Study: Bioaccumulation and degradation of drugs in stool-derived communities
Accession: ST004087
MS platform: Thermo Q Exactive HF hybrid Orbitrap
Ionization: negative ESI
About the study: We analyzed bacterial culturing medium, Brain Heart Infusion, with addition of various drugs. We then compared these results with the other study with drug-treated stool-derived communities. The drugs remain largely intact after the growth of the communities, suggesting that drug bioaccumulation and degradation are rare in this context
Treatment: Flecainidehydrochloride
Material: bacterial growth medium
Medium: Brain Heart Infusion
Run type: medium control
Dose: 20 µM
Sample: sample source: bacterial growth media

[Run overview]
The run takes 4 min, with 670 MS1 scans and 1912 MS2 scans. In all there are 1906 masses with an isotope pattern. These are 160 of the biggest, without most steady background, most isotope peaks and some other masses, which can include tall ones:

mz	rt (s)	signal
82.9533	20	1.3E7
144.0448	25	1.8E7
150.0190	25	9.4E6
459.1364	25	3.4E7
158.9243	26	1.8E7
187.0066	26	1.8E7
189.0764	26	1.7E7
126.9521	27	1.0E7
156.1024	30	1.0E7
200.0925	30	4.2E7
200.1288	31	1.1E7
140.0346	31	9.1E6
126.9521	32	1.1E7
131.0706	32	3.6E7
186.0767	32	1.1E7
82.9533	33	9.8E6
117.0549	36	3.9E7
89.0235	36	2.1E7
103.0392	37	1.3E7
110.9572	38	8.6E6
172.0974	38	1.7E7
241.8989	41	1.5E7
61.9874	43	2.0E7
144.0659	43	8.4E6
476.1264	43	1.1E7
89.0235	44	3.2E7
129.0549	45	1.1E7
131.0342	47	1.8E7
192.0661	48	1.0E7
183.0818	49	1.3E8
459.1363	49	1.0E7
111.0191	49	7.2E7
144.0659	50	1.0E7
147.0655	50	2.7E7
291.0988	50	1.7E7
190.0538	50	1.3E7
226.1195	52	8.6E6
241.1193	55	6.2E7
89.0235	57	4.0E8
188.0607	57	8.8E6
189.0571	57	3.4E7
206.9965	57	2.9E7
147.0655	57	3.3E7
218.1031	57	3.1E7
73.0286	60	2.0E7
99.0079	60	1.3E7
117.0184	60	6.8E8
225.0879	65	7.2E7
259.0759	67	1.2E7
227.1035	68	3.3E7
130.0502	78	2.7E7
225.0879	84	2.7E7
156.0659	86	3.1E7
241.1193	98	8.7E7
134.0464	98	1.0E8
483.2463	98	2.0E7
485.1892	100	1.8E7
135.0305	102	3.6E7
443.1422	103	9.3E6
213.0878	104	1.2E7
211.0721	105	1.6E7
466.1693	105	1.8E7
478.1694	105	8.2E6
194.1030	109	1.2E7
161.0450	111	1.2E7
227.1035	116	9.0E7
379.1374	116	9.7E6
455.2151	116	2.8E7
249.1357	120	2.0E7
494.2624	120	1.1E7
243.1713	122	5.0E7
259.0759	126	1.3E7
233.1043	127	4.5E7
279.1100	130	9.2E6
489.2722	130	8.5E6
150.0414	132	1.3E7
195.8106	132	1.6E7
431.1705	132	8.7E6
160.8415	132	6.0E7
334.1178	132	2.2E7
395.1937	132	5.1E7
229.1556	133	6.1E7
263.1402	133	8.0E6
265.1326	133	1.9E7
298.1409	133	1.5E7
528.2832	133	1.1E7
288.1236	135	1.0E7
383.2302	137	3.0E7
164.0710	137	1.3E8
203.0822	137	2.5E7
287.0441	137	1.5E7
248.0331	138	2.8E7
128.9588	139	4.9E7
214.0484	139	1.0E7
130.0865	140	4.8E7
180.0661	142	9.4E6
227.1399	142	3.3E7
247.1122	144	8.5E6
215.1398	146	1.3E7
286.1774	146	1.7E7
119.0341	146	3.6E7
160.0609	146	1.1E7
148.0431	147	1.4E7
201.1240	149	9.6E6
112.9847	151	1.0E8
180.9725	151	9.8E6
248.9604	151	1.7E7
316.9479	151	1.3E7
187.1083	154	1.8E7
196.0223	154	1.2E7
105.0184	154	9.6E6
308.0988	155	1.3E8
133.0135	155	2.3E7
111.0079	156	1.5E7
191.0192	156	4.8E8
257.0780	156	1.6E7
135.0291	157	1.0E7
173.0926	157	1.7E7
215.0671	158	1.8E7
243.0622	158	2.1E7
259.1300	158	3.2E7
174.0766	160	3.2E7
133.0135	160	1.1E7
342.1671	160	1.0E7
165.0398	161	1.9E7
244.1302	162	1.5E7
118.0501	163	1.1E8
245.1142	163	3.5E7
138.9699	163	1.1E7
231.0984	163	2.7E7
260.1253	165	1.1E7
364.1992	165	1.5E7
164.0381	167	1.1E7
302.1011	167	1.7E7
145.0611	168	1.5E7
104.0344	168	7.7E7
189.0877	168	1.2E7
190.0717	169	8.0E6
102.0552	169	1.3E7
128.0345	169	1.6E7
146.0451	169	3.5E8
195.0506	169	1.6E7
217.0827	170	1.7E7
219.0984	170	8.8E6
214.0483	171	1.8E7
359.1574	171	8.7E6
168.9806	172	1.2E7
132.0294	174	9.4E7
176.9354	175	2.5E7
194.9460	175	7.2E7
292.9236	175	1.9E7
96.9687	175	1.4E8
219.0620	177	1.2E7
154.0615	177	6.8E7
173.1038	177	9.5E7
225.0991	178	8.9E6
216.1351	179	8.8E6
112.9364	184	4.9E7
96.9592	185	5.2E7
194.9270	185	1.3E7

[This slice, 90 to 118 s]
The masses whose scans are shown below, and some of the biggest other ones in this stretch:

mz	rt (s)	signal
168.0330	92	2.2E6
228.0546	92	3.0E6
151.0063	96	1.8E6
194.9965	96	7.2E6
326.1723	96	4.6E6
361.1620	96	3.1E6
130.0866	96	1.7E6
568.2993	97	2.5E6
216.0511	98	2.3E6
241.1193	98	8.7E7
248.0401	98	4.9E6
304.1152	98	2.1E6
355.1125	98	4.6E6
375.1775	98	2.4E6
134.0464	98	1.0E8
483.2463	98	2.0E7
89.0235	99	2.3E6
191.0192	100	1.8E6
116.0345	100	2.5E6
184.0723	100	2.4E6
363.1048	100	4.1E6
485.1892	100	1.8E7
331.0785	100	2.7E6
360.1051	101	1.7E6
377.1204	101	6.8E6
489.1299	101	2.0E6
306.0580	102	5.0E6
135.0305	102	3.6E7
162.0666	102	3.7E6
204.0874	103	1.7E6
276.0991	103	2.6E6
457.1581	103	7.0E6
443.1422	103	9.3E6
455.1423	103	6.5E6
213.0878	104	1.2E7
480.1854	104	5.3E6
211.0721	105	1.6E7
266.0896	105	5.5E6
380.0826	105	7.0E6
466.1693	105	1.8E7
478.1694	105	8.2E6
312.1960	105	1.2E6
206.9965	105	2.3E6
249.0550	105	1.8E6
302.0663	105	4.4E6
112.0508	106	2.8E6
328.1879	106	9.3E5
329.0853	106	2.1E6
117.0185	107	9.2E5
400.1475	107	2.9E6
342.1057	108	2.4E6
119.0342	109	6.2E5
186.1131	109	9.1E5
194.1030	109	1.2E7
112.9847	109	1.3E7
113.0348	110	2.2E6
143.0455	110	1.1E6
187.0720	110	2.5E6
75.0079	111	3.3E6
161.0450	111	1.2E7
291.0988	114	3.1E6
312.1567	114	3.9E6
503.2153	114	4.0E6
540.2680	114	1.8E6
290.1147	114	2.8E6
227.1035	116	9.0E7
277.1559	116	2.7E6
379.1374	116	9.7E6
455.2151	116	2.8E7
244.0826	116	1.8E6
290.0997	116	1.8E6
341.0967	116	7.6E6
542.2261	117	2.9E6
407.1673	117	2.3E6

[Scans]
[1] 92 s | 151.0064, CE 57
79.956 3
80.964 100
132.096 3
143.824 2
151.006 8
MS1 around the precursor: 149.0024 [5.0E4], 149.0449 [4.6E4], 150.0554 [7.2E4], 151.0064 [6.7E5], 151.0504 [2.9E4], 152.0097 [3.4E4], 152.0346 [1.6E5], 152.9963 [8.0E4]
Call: Ion C4H7O4S-, likely [M-H]- of C4H8O4S; structure open.
Peak assignments:
- 80.964 = HO3S-
- 151.006 = C4H7O4S- precursor
Chance of each structure for C4H8O4S [M-H]-:
- 3-oxobutane-1-sulfonic acid, CC(=O)CCS(=O)(=O)O (0.11)
- C=C(CO)CS(=O)(=O)O (in silico) (0.07)
- something else (0.82)

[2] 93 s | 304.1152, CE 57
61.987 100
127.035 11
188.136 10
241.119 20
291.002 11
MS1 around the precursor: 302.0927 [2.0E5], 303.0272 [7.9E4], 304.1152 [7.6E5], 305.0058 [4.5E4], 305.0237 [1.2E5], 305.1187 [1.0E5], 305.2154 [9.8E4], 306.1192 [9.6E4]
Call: Ion formula probably C11H18N3O7-. This scan alone may not settle the call.

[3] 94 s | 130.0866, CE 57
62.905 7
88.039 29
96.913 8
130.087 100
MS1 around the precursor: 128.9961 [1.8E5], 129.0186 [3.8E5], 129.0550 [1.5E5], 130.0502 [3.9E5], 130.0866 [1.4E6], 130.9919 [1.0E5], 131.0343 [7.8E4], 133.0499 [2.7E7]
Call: Ion C6H12NO2-, likely [M-H]- of C6H13NO2; structure open.
Peak assignments:
- 88.039 = C3H6NO2-
- 130.087 = C6H12NO2- precursor
Chance of each structure for C6H13NO2 [M-H]-:
- 2-[methyl(propan-2-yl)amino]acetic acid, CC(C)N(C)CC(=O)O (0.10)
- something else (0.90)

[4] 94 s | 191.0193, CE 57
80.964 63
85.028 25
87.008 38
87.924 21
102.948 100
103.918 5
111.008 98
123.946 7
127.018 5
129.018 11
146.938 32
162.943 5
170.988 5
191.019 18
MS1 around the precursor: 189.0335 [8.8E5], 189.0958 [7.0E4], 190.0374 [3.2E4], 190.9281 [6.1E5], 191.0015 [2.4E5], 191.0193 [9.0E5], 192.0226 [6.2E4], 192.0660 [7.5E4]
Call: Likely Citric acid, O=C(O)CC(O)(CC(=O)O)C(=O)O (C6H8O7, [M-H]-). Much of the strong signal is not assigned to this ion. The spectrum may be mixed.

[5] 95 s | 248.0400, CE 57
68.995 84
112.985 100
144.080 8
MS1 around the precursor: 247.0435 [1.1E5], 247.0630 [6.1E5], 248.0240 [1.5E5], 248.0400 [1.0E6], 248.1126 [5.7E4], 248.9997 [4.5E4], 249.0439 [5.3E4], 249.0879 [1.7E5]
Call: Likely Adenine, Nc1nc[nH]c2ncnc1-2 (C5H5N5, [M+CF3COO]-). Another ion of the same compound would help confirm this.
Peak assignments:
- 68.995 = CF3-
- 112.985 = C2F3O2-

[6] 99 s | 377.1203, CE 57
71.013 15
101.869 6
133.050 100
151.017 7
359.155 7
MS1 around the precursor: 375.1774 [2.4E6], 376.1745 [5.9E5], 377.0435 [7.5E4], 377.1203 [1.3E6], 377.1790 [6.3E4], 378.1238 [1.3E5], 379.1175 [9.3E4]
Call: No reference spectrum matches. Formula candidates: C12H26O11P-, score 0.42; C14H21N2O10-, score 0.11.

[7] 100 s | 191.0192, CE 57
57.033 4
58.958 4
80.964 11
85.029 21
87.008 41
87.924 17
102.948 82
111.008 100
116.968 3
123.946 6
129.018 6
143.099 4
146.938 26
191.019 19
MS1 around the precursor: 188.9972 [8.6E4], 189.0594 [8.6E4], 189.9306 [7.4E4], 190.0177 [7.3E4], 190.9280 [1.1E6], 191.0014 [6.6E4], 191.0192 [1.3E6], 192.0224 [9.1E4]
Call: Likely Citric acid, O=C(O)CC(O)(CC(=O)O)C(=O)O (C6H8O7, [M-H]-).
Peak assignments:
- 85.029 = C4H5O2-
- 87.008 = C3H3O3-
- 111.008 = C5H3O3-
- 129.018 = C5H5O4-
- 191.019 = C6H7O7- precursor
Chance of each structure for C6H8O7 [M-H]-:
- Citric acid, O=C(O)CC(O)(CC(=O)O)C(=O)O (0.87)
- something else (0.13)

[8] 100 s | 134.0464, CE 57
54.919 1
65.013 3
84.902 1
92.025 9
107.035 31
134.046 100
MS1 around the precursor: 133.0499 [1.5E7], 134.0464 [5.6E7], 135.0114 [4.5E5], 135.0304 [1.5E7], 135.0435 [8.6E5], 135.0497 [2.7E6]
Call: Appears at about the same time as scan 5, and together they fit one molecule, C5H5N5, as [M+CF3COO]- there and [M-H]- here. [M-H]- of C5H5N5; best candidate, uncertain: Adenine, Nc1nc[nH]c2ncnc1-2. This scan alone may not settle the call.
Peak assignments:
- 65.013 = C3HN2-
- 92.025 = C4H2N3-
- 107.035 = C4H3N4-
- 134.046 = C5H4N5- precursor
Chance of each structure for C5H5N5 [M-H]-:
- Adenine, Nc1nc[nH]c2ncnc1-2 (0.61)
- something else (0.39)

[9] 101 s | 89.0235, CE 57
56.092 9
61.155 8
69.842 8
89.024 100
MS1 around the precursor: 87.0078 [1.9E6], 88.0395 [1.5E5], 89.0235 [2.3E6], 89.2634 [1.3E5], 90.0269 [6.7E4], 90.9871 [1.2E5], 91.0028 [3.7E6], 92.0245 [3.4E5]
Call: Ion formula C3H5O3-; adduct and structure open. This scan alone may not settle the call.

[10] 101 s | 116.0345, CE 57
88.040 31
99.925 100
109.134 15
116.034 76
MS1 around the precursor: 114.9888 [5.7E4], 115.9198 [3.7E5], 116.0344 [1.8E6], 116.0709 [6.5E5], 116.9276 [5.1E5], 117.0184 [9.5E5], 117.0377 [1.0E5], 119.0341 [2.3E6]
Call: Ion formula C4H6NO3-; adduct and structure open.

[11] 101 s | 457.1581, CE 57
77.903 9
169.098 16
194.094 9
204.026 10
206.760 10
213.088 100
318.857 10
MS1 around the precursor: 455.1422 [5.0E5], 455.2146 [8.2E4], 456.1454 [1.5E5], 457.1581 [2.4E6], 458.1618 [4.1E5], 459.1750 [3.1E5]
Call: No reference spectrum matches. No formula scored well.

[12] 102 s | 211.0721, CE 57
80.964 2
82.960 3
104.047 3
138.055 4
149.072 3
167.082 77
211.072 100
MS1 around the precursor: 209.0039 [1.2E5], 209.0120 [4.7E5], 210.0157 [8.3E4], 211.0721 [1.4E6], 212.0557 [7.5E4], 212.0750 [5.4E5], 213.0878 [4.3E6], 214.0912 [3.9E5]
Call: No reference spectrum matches. No formula scored well. Neutral losses: CO2 to 167.082.

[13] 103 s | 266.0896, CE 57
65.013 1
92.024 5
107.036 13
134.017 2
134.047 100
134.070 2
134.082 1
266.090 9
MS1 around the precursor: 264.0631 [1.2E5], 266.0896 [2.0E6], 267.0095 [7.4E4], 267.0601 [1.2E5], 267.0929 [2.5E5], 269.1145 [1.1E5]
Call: Likely Adenosine, Nc1ncnc2c1ncn2C1OC(CO)C(O)C1O (C10H13N5O4, [M-H]-).
Peak assignments:
- 92.024 = C4H2N3-
- 134.047 = C5H4N5- deprotonated adenine
- 266.090 = C10H12N5O4- precursor
Chance of each structure for C10H13N5O4 [M-H]-:
- Adenosine, Nc1ncnc2c1ncn2C1OC(CO)C(O)C1O (0.78)
- something else (0.22)

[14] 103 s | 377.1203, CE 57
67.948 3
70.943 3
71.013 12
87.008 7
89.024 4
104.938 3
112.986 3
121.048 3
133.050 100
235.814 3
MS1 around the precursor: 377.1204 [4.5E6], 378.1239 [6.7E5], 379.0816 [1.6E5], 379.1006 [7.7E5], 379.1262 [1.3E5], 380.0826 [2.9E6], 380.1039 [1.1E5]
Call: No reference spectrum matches. Formula candidates: C14H21N2O10-, score 0.42.

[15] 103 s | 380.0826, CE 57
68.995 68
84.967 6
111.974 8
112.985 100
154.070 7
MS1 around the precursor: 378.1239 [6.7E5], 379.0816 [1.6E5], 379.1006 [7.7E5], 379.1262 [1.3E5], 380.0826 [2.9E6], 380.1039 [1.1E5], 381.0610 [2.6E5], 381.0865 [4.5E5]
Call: Elutes with scan 13, and the two masses fit one molecule, C10H13N5O4, as [M-H]- there and [M+CF3COO]- here. Likely Adenosine, Nc1ncnc2c1ncn2C1OC(CO)C(O)C1O (C10H13N5O4, [M+CF3COO]-). Another ion of the same compound would help confirm this.
Peak assignments:
- 68.995 = CF3-
- 112.985 = C2F3O2-

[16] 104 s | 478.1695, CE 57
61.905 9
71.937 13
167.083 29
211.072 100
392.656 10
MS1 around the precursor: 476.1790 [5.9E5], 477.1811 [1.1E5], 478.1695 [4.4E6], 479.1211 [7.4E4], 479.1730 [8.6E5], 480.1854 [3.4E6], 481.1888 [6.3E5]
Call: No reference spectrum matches. Formula candidates: C16H33NO13P-, score 0.09.

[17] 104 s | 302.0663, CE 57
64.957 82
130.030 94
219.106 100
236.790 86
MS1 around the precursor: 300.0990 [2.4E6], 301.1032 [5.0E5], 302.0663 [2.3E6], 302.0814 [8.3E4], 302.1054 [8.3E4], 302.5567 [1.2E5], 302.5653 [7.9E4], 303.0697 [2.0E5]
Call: Elutes with scan 13, and the two masses fit one molecule, C10H13N5O4, as [M-H]- there and [M+Cl]- here. So this ion is probably C10H13ClN5O4-.

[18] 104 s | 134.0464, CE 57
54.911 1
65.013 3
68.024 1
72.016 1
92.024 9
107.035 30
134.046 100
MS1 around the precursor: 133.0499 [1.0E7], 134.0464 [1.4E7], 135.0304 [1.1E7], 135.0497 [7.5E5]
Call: Elutes with scan 5, and the two masses fit one molecule, C5H5N5, as [M+CF3COO]- there and [M-H]- here. [M-H]- of C5H5N5; best candidate, uncertain: Adenine, Nc1nc[nH]c2ncnc1-2. This scan alone may not settle the call.
Peak assignments:
- 65.013 = C3HN2-
- 92.024 = C4H2N3-
- 107.035 = C4H3N4-
- 134.046 = C5H4N5- precursor
Chance of each structure for C5H5N5 [M-H]-:
- Adenine, Nc1nc[nH]c2ncnc1-2 (0.61)
- something else (0.39)

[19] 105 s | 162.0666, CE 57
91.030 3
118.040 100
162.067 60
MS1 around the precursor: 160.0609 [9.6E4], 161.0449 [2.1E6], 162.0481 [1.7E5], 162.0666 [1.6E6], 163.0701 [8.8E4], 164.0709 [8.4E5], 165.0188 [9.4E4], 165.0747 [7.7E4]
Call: Ion formula probably C8H8N3O-.
Peak assignments:
- 118.040 = C6H4N3-
- 162.067 = C8H8N3O- precursor

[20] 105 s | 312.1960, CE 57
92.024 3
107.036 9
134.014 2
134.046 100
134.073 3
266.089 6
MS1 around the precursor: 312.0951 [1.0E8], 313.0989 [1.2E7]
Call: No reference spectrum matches. Formula candidates: C12H30N3O4S-, score 0.27. The spectrum may be mixed.

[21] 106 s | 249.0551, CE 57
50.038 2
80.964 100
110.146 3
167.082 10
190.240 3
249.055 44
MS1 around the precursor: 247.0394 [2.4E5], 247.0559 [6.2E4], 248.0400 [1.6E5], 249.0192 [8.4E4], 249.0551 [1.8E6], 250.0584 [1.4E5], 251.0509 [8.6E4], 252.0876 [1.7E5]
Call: Ion formula probably C8H13N2O5S-.
Peak assignments:
- 80.964 = HO3S-
- 167.082 = C8H11N2O2-
- 249.055 = C8H13N2O5S- precursor

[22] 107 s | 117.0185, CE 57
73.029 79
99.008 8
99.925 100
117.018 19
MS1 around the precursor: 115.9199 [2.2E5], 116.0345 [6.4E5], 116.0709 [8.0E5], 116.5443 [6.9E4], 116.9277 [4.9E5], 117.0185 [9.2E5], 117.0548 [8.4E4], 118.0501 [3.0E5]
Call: Likely Succinic acid, O=C(O)CCC(=O)O (C4H6O4, [M-H]-).

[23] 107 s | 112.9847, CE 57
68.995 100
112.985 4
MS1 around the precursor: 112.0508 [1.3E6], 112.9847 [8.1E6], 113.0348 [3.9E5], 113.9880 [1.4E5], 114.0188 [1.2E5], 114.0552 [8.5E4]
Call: Likely Trifluoroacetic acid, O=C(O)C(F)(F)F (C2HF3O2, [M-H]-). This scan alone may not settle the call.
Peak assignments:
- 68.995 = CF3-
- 112.985 = C2F3O2- precursor
Chance of each structure for C2HF3O2 [M-H]-:
- Trifluoroacetic acid, O=C(O)C(F)(F)F (0.77)
- something else (0.23)

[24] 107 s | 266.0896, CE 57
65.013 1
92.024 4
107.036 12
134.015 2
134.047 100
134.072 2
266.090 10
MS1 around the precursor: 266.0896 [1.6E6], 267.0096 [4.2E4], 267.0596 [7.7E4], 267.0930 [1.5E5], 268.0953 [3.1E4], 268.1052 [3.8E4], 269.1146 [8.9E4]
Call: Likely Adenosine, Nc1ncnc2c1ncn2C1OC(CO)C(O)C1O (C10H13N5O4, [M-H]-).
Peak assignments:
- 134.047 = C5H4N5- deprotonated adenine
- 266.090 = C10H12N5O4- precursor
Chance of each structure for C10H13N5O4 [M-H]-:
- Adenosine, Nc1ncnc2c1ncn2C1OC(CO)C(O)C1O (0.78)
- something else (0.22)

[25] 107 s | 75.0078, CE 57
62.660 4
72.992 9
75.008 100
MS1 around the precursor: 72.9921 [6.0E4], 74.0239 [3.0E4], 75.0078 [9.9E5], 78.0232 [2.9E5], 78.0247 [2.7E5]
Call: Ion formula C2H3O3-; adduct and structure open. This scan alone may not settle the call.

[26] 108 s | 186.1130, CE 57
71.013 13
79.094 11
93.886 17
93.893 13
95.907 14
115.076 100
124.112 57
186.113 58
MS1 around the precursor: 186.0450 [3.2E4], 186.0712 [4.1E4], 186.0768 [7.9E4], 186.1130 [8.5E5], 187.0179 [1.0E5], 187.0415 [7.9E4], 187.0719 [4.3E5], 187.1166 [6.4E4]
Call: Ion C9H16NO3-, likely [M-H]- of C9H17NO3; structure open.
Peak assignments:
- 71.013 = C3H3O2-
- 115.076 = C6H11O2-
- 124.112 = C8H14N-
- 186.113 = C9H16NO3- precursor

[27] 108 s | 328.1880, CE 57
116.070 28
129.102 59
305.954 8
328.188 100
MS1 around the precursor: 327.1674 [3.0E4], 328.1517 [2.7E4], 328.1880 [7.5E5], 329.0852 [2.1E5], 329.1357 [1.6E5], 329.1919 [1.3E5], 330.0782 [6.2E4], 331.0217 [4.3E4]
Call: Ion formula C15H26N3O5-; adduct and structure open. This scan alone may not settle the call.
Peak assignments:
- 116.070 = C5H10NO2-
- 129.102 = C6H13N2O-
- 328.188 = C15H26N3O5- precursor

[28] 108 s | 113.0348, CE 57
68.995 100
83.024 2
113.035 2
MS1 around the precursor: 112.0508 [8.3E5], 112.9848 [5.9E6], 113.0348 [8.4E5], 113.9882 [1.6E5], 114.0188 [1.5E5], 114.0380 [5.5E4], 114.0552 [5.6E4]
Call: Ion formula C4H5N2O2-; adduct and structure open. May be an in-source fragment. Much of the strong signal is not assigned to this ion. The spectrum may be mixed.

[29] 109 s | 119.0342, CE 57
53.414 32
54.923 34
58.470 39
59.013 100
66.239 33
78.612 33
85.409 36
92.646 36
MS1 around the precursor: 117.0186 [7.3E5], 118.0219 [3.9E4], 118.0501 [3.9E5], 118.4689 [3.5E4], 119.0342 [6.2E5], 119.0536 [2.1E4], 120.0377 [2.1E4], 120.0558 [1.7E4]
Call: Ion formula C4H7O4-; adduct and structure open. This scan alone may not settle the call. Much of the strong signal is not assigned to this ion.

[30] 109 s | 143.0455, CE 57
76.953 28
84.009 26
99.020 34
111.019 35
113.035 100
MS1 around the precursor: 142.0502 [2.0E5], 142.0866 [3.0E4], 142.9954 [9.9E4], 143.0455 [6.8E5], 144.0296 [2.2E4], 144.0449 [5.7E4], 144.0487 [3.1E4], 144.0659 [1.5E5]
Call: Ion formula C5H7N2O3-; adduct and structure open.
Peak assignments:
- 84.009 = C3H2NO2-
- 99.020 = C3H3N2O2-
- 111.019 = C4H3N2O2-
- 113.035 = C4H5N2O2-

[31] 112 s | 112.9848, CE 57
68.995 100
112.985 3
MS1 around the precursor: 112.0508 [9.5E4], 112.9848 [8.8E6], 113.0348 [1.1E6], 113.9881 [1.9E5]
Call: Likely Trifluoroacetic acid, O=C(O)C(F)(F)F (C2HF3O2, [M-H]-). This scan alone may not settle the call.
Peak assignments:
- 68.995 = CF3-
- 112.985 = C2F3O2- precursor
Chance of each structure for C2HF3O2 [M-H]-:
- Trifluoroacetic acid, O=C(O)C(F)(F)F (0.77)
- something else (0.23)

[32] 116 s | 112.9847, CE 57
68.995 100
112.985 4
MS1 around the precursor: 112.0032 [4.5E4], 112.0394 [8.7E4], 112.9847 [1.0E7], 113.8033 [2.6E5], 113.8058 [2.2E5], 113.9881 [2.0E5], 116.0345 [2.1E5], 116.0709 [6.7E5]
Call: Likely Trifluoroacetic acid, O=C(O)C(F)(F)F (C2HF3O2, [M-H]-). Class: Carboxylic acids and derivatives. This scan alone may not settle the call.
Peak assignments:
- 68.995 = CF3-
- 112.985 = C2F3O2- precursor
Chance of each structure for C2HF3O2 [M-H]-:
- Trifluoroacetic acid, O=C(O)C(F)(F)F (0.77)
- something else (0.23)

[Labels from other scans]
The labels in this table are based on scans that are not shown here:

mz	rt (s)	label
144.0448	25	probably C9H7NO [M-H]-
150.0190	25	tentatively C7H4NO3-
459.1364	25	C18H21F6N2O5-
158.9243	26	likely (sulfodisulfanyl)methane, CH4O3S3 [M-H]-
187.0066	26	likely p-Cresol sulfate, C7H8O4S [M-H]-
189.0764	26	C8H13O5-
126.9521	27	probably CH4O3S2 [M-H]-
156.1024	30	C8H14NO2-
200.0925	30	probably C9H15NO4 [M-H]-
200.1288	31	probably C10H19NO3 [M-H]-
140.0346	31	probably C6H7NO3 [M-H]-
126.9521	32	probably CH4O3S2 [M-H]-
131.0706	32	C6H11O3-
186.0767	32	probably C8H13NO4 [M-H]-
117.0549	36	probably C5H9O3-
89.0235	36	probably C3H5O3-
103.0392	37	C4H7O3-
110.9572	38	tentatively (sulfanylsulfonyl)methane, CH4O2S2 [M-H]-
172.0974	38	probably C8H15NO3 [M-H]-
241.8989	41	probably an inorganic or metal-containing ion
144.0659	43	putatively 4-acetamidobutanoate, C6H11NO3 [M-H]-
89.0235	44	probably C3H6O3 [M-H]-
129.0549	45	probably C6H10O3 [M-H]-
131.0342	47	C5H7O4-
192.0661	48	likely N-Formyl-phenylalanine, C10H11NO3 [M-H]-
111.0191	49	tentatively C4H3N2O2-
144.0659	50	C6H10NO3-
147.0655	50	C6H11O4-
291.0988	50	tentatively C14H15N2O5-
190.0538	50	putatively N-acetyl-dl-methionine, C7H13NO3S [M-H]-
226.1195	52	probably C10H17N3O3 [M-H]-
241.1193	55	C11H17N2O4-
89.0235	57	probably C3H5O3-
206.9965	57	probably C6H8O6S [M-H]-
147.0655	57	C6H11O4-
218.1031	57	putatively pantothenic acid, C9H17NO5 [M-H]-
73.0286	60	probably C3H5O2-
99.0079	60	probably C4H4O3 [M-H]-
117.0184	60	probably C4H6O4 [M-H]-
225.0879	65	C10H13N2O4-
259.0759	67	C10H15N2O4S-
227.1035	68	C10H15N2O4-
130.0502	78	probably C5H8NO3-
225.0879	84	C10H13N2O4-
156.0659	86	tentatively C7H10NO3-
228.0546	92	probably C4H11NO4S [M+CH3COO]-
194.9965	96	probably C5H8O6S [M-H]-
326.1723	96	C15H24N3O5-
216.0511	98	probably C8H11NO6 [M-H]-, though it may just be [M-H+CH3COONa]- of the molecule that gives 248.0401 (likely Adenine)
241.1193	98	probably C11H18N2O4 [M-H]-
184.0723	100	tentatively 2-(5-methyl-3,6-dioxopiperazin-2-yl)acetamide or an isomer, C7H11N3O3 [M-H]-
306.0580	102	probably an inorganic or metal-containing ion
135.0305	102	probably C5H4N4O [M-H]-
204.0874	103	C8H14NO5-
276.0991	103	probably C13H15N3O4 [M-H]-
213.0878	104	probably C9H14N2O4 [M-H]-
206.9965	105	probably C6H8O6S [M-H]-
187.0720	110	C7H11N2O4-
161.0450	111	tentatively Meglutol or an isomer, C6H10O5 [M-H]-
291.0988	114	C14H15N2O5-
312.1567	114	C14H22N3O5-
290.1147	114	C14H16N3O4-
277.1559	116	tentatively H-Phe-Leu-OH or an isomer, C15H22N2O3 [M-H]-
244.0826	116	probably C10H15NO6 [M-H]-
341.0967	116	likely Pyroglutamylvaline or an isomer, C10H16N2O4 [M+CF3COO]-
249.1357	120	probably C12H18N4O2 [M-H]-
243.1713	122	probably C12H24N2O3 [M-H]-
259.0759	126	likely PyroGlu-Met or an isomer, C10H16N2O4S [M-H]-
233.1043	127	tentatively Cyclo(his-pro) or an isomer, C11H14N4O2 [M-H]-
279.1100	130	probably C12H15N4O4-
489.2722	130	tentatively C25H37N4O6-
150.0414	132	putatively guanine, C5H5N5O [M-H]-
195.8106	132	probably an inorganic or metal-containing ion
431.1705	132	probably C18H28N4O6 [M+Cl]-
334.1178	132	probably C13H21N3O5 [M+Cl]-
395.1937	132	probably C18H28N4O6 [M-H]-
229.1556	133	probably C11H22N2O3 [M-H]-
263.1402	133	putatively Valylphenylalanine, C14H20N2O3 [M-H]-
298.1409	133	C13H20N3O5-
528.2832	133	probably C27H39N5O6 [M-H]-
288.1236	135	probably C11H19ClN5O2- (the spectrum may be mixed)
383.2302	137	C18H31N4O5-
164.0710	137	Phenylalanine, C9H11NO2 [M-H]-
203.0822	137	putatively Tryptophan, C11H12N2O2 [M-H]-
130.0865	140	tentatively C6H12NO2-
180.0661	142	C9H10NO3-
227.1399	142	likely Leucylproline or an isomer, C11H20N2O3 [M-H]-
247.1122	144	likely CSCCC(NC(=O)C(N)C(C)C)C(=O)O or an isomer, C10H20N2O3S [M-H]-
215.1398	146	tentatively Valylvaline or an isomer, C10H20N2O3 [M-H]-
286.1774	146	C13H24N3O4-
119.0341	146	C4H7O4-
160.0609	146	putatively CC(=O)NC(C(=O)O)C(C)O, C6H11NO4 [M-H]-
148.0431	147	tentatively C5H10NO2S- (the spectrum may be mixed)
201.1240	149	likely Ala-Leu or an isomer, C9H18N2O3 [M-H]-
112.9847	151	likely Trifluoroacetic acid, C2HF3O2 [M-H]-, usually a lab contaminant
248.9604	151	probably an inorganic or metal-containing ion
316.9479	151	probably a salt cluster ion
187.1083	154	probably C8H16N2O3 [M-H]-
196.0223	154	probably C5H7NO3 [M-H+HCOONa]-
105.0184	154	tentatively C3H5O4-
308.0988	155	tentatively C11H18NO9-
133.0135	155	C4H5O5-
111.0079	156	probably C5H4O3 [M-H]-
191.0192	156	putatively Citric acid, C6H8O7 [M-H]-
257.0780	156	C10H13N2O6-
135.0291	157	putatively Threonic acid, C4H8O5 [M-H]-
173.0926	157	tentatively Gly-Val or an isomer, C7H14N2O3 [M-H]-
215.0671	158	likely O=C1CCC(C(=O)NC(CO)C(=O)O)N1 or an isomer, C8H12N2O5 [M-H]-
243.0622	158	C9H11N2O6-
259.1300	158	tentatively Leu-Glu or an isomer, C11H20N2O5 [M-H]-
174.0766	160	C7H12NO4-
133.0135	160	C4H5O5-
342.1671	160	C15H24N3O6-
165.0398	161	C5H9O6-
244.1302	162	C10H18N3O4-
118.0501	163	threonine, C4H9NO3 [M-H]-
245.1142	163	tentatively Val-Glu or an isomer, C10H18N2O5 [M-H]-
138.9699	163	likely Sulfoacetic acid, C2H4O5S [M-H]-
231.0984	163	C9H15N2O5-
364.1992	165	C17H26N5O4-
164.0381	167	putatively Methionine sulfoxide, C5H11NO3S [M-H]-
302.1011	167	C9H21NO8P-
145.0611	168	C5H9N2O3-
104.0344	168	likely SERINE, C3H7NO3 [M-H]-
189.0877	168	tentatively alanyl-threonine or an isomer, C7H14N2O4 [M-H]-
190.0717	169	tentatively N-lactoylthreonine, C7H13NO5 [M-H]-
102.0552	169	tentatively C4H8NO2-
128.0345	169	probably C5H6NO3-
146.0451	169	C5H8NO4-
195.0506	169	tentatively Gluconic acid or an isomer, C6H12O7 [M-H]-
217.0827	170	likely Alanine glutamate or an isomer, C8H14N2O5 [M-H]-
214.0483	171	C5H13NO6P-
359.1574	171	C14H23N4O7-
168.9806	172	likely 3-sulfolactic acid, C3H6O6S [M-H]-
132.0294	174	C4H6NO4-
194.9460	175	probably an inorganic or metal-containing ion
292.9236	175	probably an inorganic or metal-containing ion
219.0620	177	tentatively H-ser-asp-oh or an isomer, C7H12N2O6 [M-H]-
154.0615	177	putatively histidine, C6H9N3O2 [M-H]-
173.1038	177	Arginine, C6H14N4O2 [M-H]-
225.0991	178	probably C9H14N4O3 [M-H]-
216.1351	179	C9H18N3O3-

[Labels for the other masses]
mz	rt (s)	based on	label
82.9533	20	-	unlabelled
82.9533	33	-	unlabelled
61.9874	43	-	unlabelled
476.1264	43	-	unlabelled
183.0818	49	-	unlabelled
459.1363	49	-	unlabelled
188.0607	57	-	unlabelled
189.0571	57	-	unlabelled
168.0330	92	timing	probably [M-H]- of the molecule that gives 228.0546 (C4H11NO4S)
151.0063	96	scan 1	probably C4H8O4S [M-H]-
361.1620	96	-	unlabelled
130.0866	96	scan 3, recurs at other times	probably C6H13NO2 [M-H]- (perhaps background, or a peak's tail)
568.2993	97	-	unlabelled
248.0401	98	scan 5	likely Adenine, C5H5N5 [M+CF3COO]-
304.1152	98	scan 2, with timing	probably [M+NO3]- of the molecule that gives 241.1193 (C11H18N2O4)
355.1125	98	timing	probably [M+CF3COO]- of the molecule that gives 241.1193 (C11H18N2O4)
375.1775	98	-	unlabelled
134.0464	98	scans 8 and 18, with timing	probably [M-H]- of the molecule that gives 248.0401 (likely Adenine)
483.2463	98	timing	probably [2M-H]- of the molecule that gives 241.1193 (C11H18N2O4)
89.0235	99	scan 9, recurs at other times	probably C3H5O3- (perhaps background, or a peak's tail)
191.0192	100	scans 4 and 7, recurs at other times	likely Citric acid, C6H8O7 [M-H]- (the spectrum may be mixed) (perhaps background, or a peak's tail)
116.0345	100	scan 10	probably C4H6NO3-
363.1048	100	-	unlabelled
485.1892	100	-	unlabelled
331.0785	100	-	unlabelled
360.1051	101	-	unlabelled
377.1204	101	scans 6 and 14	unlabelled
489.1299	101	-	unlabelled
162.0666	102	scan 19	tentatively C8H8N3O-
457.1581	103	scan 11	unlabelled
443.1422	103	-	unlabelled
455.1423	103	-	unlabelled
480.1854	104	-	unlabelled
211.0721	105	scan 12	unlabelled
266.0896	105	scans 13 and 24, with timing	probably [M-H]- of the molecule that gives 380.0826 (likely Adenosine)
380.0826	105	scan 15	likely Adenosine, C10H13N5O4 [M+CF3COO]-
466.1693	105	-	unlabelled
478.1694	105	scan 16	unlabelled
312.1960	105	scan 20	unlabelled
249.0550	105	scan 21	tentatively C8H13N2O5S-
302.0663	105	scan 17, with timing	probably [M+Cl]- of the molecule that gives 380.0826 (likely Adenosine)
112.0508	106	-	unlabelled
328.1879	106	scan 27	probably C15H26N3O5-
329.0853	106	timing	probably [M+NO3]- of the molecule that gives 380.0826 (likely Adenosine)
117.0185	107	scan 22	likely Succinic acid, C4H6O4 [M-H]-
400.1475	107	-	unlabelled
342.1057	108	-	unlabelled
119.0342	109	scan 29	probably C4H7O4- (the spectrum may be mixed)
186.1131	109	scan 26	probably C9H17NO3 [M-H]-
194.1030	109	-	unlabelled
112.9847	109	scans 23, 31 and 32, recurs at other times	likely Trifluoroacetic acid, C2HF3O2 [M-H]-, usually a lab contaminant (perhaps background, or a peak's tail)
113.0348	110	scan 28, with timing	C4H5N2O2-, probably an in-source fragment of the molecule that gives 143.0455 (C5H7N2O3-)
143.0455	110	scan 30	C5H7N2O3-
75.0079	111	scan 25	probably C2H3O3-
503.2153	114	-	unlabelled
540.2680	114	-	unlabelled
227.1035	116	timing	probably [M-H]- of the molecule that gives 341.0967 (likely Pyroglutamylvaline or an isomer)
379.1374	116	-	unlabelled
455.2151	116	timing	probably [2M-H]- of the molecule that gives 341.0967 (likely Pyroglutamylvaline or an isomer)
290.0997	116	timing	probably [M+NO3]- of the molecule that gives 341.0967 (likely Pyroglutamylvaline or an isomer)
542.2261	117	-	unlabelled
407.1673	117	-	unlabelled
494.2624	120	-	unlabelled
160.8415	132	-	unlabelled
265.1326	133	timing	probably [M+Cl]- of the molecule that gives 229.1556 (C11H22N2O3)
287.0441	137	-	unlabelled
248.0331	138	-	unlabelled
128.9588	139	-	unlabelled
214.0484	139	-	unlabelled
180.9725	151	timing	probably [M-H+HCOONa]- of the molecule that gives 112.9847 (likely Trifluoroacetic acid), usually a lab contaminant
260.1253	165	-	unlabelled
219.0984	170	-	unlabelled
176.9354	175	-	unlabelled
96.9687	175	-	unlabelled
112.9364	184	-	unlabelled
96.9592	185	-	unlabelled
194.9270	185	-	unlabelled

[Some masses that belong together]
- At 92 s, 2 masses probably come from one molecule, C4H11NO4S: 228.0546 [M+CH3COO]- and 168.0330 [M-H]-.
- At 98 s, 2 masses probably come from one molecule, likely Adenine (C5H5N5): 248.0401 [M+CF3COO]- and 134.0464 [M-H]-.
- At 98 s, 4 masses probably come from one molecule, C11H18N2O4: 241.1193 [M-H]-, 304.1152 [M+NO3]-, 355.1125 [M+CF3COO]- and 483.2463 [2M-H]-.
- At 105 s, 4 masses probably come from one molecule, likely Adenosine (C10H13N5O4): 380.0826 [M+CF3COO]-, 266.0896 [M-H]-, 302.0663 [M+Cl]- and 329.0853 [M+NO3]-.
- At 116 s, 4 masses probably come from one molecule, likely Pyroglutamylvaline or an isomer (C10H16N2O4): 341.0967 [M+CF3COO]-, 227.1035 [M-H]-, 290.0997 [M+NO3]- and 455.2151 [2M-H]-.
- At 133 s, 2 masses probably come from one molecule, C11H22N2O3: 229.1556 [M-H]- and 265.1326 [M+Cl]-.
- At 151 s, 2 masses probably come from one molecule, likely Trifluoroacetic acid (C2HF3O2), usually a lab contaminant: 112.9847 [M-H]- and 180.9725 [M-H+HCOONa]-.